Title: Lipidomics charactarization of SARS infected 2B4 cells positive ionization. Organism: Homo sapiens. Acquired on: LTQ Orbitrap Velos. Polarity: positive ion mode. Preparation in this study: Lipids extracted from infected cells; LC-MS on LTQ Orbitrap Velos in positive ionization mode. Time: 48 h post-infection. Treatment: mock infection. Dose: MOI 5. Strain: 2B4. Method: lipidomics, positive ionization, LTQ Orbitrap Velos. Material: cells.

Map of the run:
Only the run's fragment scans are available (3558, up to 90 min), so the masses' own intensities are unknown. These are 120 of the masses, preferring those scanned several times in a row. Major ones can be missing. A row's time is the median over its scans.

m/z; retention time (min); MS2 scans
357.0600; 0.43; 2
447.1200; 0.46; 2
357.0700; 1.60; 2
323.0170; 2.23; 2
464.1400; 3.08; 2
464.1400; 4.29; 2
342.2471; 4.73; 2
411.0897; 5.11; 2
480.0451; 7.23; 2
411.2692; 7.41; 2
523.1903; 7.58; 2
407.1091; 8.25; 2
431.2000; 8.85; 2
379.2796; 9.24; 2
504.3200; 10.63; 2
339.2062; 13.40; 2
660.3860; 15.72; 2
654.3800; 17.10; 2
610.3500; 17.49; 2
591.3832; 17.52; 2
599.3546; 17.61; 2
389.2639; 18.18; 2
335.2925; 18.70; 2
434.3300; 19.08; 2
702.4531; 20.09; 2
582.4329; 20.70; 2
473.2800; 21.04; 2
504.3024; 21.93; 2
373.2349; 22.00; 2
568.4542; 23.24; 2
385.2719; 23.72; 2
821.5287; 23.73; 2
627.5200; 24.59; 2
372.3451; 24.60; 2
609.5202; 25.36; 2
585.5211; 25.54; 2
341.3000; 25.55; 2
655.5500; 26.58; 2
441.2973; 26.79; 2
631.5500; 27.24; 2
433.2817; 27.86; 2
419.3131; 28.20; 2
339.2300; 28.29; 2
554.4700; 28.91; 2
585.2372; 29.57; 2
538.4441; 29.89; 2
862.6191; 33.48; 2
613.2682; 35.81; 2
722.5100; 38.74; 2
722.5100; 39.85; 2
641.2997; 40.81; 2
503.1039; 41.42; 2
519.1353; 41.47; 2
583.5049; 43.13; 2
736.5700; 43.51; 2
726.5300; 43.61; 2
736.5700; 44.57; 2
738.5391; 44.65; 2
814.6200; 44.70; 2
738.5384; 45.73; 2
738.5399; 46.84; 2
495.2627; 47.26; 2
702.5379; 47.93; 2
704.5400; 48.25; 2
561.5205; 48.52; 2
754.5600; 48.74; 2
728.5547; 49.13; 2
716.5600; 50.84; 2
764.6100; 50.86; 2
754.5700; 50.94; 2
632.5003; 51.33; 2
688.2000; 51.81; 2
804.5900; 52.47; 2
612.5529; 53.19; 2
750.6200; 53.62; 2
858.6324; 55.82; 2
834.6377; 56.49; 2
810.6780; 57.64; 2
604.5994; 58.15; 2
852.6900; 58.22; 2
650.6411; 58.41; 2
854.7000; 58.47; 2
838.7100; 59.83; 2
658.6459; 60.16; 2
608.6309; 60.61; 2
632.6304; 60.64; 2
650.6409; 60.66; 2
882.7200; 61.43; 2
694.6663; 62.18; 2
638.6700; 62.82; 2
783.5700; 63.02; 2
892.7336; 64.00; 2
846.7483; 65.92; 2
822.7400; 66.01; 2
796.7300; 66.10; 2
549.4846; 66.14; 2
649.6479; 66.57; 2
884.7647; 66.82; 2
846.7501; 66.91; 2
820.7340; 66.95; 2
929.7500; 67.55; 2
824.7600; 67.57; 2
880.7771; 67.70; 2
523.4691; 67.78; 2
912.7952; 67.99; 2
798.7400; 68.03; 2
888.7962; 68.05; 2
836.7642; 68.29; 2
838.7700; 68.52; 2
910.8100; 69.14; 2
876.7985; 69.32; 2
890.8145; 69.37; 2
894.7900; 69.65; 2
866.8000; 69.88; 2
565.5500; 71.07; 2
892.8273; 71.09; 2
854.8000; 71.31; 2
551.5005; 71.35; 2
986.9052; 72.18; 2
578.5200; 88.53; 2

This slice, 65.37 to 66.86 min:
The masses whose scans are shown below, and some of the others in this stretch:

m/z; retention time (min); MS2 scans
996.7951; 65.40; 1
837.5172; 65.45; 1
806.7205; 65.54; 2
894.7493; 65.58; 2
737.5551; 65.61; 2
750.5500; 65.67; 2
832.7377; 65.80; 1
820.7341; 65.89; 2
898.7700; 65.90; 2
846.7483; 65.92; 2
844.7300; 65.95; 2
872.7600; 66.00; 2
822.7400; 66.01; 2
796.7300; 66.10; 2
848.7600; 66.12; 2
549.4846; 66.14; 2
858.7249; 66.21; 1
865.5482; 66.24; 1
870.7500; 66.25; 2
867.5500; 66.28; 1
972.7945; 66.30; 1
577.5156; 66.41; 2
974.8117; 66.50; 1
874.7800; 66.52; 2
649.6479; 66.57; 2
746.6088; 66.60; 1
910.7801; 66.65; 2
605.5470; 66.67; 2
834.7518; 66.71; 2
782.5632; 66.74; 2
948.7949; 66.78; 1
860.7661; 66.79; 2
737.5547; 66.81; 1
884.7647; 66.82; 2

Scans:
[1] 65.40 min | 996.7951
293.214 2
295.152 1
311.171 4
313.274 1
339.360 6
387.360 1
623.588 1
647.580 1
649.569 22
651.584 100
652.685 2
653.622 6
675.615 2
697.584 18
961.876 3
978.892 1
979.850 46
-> Ion formula probably C65H106NO6+.
Fragment ions:
653.622 = C45H81O2+
651.584 = C48H75+
649.569 = C48H73+
339.360 = C23H47O+

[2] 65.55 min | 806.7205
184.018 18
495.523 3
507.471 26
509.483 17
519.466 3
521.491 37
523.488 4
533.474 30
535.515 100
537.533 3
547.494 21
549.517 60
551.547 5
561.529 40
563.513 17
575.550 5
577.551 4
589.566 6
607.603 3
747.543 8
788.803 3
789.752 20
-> Ion formula probably C50H96NO6+. A better scan would help confirm this.

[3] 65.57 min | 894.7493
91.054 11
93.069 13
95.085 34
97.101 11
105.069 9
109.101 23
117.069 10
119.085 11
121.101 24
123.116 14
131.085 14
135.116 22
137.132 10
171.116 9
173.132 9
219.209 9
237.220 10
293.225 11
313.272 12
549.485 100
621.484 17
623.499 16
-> [M+NH4]+ of TG 54:7, C57H96O6 (rule-based lipid annotation). Sum composition; the individual chains are not resolved.
Fragment ions:
623.499 = C41H67O4+
621.484 = C41H65O4+
549.485 = C35H65O4+
313.272 = C19H37O3+
293.225 = C22H29+
237.220 = C16H29O+
173.132 = C13H17+
171.116 = C13H15+
137.132 = C10H17+
135.116 = C10H15+
131.085 = C10H11+
123.116 = C9H15+
121.101 = C9H13+
119.085 = C9H11+
117.069 = C9H9+
109.101 = C8H13+
105.069 = C8H9+
97.101 = C7H13+
95.085 = C7H11+
93.069 = C7H9+
91.054 = C7H7+

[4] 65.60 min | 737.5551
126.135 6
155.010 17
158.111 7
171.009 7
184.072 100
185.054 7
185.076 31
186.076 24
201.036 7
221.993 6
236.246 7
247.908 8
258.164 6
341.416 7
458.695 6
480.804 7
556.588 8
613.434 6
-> Likely the lipid SM 37:5;O2 (C42H77N2O6P, [M+H]+).
Fragment ions:
184.072 = C5H15NO4P+
155.010 = C3H8O5P+

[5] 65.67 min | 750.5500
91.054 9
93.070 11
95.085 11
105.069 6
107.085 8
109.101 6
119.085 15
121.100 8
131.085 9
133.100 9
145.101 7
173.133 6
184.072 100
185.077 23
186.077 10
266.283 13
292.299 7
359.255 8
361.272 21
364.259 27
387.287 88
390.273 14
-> Small ions: 145.101 C11H13+, 133.100 C10H13+, 131.085 C10H11+, 121.100 C9H13+, 119.085 C9H11+, 109.101 C8H13+, 107.085 C8H11+, 105.069 C8H9+, 95.085 C7H11+, 93.070 C7H9+, 91.054 C7H7+.

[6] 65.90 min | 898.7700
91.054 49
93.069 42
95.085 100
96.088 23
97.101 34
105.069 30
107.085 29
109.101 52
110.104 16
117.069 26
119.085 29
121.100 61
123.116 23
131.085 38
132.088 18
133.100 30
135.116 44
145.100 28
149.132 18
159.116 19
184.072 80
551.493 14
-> Small ions: 159.116 C12H15+, 149.132 C11H17+, 145.100 C11H13+, 135.116 C10H15+, 133.100 C10H13+, 131.085 C10H11+, 123.116 C9H15+, 121.100 C9H13+, 119.085 C9H11+, 117.069 C9H9+, 109.101 C8H13+, 107.085 C8H11+, 105.069 C8H9+, 97.101 C7H13+, 95.085 C7H11+, 93.069 C7H9+, 91.054 C7H7+. Possible markers: 91.054 (benzyl or tropylium).

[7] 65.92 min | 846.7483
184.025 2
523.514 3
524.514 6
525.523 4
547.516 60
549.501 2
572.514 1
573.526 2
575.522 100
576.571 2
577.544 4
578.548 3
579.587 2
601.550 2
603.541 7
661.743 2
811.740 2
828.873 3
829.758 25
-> C53H100NO6+; most likely C53H96O6 as [M+NH4]+. No structure assigned. A better scan would help confirm this.
Fragment ions:
575.522 = C34H71O6+

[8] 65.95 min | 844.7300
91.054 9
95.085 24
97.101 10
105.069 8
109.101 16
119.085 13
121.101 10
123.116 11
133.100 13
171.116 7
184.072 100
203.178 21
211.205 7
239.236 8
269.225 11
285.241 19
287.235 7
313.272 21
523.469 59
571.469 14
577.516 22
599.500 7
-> Small ions: 171.116 C13H15+, 133.100 C10H13+, 123.116 C9H15+, 121.101 C9H13+, 119.085 C9H11+, 109.101 C8H13+, 105.069 C8H9+, 97.101 C7H13+, 95.085 C7H11+, 91.054 C7H7+.

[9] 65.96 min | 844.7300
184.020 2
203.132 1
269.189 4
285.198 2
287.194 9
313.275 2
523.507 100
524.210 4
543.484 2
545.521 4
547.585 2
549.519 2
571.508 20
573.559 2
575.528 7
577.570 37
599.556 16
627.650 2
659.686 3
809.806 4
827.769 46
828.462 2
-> Composition C51H99NNaO6+; not identified further. This ion alone may not settle the call.

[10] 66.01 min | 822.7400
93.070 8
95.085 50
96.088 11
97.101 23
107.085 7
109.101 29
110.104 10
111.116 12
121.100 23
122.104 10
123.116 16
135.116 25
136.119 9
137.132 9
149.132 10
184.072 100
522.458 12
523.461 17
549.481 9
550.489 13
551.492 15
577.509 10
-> Small ions: 149.132 C11H17+, 137.132 C10H17+, 135.116 C10H15+, 123.116 C9H15+, 121.100 C9H13+, 111.116 C8H15+, 109.101 C8H13+, 107.085 C8H11+, 97.101 C7H13+, 95.085 C7H11+, 93.070 C7H9+.

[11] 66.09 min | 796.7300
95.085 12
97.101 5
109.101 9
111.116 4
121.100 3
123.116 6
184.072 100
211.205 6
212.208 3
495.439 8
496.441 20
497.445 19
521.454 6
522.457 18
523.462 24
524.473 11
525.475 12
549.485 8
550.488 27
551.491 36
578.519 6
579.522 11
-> Small ions: 123.116 C9H15+, 109.101 C8H13+, 95.085 C7H11+.

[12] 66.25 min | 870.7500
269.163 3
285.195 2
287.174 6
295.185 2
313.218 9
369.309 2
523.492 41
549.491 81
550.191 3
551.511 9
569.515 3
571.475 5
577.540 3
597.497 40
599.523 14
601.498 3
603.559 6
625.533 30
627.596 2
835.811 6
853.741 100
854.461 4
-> Ion formula probably C55H100NO6+.

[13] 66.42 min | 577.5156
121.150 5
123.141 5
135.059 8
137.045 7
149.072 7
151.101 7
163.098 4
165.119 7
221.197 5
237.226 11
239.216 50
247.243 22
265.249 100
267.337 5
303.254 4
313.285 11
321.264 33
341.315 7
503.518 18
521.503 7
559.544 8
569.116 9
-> Ion formula probably C37H69O4+.

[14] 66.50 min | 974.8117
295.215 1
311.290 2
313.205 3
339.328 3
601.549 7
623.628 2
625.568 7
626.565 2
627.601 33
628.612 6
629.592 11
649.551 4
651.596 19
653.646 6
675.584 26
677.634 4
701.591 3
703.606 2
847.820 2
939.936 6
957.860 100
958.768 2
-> Ion formula probably C63H108NO6+. Some main peaks are unassigned, so the spectrum may be mixed.

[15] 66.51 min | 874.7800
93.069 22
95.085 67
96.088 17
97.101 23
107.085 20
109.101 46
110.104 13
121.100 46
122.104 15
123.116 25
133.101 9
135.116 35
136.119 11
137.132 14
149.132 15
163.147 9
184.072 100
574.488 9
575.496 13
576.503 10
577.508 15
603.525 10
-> Small ions: 163.147 C12H19+, 149.132 C11H17+, 137.132 C10H17+, 135.116 C10H15+, 133.101 C10H13+, 123.116 C9H15+, 121.100 C9H13+, 109.101 C8H13+, 107.085 C8H11+, 97.101 C7H13+, 95.085 C7H11+, 93.069 C7H9+.

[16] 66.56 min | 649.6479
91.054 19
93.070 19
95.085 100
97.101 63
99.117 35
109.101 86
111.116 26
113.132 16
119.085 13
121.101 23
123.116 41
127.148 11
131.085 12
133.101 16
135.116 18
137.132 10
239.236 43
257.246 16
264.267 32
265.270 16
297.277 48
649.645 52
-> Ranked ion formulas (unconfirmed): C43H85O3+ 0.39. Small ions: 137.132 C10H17+, 135.116 C10H15+, 133.101 C10H13+, 131.085 C10H11+, 127.148 C9H19+, 123.116 C9H15+, 121.101 C9H13+, 119.085 C9H11+, 113.132 C8H17+, 111.116 C8H15+, 109.101 C8H13+, 99.117 C7H15+, 97.101 C7H13+, 95.085 C7H11+, 93.070 C7H9+, 91.054 C7H7+. Possible markers: 91.054 (benzyl or tropylium).

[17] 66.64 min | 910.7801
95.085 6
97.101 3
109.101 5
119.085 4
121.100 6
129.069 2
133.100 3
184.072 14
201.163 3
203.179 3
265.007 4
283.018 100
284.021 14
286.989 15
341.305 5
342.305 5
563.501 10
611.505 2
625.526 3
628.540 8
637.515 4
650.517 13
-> Ion formula probably C58H104NO6+. Some main peaks are unassigned, so the spectrum may be mixed.

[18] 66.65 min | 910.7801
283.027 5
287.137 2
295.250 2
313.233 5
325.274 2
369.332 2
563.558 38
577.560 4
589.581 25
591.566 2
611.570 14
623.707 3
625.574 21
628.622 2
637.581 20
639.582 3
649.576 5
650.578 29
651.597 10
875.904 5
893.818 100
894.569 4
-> Ion formula probably C58H104NO6+. A better scan would help confirm this.

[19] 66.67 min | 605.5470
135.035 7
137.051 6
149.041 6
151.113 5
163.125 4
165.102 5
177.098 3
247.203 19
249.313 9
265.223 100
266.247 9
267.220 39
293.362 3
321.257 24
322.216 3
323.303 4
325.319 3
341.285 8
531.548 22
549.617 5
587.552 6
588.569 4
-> Composition C39H73O4+; not identified further. A better scan would help confirm this.

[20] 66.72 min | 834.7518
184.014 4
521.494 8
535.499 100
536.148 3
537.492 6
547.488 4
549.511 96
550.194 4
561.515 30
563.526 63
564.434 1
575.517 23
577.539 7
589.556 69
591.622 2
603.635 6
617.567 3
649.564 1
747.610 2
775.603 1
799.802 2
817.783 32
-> Ion formula probably C52H100NO6+. A better scan would help confirm this.

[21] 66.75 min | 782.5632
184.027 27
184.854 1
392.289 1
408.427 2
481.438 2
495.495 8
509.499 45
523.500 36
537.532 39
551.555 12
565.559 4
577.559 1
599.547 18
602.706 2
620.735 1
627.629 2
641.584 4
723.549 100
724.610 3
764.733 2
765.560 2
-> Tentatively the lipid PC 34:1 (C42H82NO8P, [M+Na]+). A better scan would help confirm this.

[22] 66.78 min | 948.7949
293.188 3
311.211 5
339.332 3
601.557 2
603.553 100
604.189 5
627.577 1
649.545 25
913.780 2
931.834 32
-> Ion formula probably C61H106NO6+.
Fragment ions:
603.553 = C36H75O6+

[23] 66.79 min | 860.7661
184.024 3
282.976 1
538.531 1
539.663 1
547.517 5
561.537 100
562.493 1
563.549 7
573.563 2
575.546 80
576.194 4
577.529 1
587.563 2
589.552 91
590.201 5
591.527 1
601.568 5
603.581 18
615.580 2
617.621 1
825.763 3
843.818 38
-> Composition C54H102NO6+; not identified further. A better scan would help confirm this.

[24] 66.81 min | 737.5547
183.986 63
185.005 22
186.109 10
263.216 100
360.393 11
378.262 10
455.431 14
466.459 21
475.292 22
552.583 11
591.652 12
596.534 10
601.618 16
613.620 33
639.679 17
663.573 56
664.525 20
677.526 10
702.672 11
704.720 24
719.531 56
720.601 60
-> Ion formula probably C42H78N2O6P+. A better scan would help confirm this.

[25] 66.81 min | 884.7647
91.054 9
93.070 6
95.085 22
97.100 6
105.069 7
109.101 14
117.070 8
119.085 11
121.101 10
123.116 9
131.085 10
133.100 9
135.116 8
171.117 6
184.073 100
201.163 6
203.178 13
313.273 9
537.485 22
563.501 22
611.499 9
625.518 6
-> triacylglycerol; TG 53:5; C56H98O6; [M+NH4]+. Sum composition; the individual chains are not resolved.
Fragment ions:
625.518 = C41H69O4+
611.499 = C40H67O4+
563.501 = C36H67O4+
537.485 = C34H65O4+
313.273 = C19H37O3+
203.178 = C15H23+
201.163 = C15H21+
171.117 = C13H15+
135.116 = C10H15+
133.100 = C10H13+
131.085 = C10H11+
123.116 = C9H15+
121.101 = C9H13+
119.085 = C9H11+
117.070 = C9H9+
109.101 = C8H13+
105.069 = C8H9+
97.100 = C7H13+
95.085 = C7H11+
93.070 = C7H9+
91.054 = C7H7+

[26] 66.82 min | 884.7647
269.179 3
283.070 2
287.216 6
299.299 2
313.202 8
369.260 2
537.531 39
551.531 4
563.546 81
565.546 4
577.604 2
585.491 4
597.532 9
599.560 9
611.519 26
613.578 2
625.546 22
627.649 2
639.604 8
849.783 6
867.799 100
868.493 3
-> Ion formula probably C56H102NO6+.

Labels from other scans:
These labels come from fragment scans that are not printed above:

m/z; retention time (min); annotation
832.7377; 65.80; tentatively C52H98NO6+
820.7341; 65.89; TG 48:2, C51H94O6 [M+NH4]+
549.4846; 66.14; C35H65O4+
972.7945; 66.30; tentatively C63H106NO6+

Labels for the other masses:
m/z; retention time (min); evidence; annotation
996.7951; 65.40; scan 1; tentatively C65H106NO6+
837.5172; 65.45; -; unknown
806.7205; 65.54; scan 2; tentatively C50H96NO6+
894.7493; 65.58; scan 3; TG 54:7, C57H96O6 [M+NH4]+
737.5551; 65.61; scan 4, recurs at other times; likely SM 37:5;O2, C42H77N2O6P [M+H]+ (perhaps background, or a peak's tail)
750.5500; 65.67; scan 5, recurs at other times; unknown (perhaps background, or a peak's tail)
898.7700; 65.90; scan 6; unknown
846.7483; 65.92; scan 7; probably C53H96O6 [M+NH4]+
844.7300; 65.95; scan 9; probably C51H99NNaO6+
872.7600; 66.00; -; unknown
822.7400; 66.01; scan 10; unknown
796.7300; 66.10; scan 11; unknown
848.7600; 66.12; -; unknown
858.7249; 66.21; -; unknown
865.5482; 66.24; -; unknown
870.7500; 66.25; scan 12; tentatively C55H100NO6+
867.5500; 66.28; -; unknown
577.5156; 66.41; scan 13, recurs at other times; tentatively C37H69O4+ (perhaps background, or a peak's tail)
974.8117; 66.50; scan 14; tentatively C63H108NO6+ (the spectrum may be mixed)
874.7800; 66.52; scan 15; unknown
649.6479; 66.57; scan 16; unknown
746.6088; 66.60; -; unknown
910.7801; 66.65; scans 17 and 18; tentatively C58H104NO6+ (the spectrum may be mixed)
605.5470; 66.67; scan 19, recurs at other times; probably C39H73O4+ (perhaps background, or a peak's tail)
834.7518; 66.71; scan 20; tentatively C52H100NO6+
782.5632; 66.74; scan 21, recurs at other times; tentatively PC 34:1, C42H82NO8P [M+Na]+ (perhaps background, or a peak's tail)
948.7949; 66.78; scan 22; tentatively C61H106NO6+
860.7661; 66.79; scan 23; probably C54H102NO6+
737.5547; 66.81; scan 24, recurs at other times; tentatively C42H78N2O6P+ (perhaps background, or a peak's tail)
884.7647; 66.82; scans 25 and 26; TG 53:5, C56H98O6 [M+NH4]+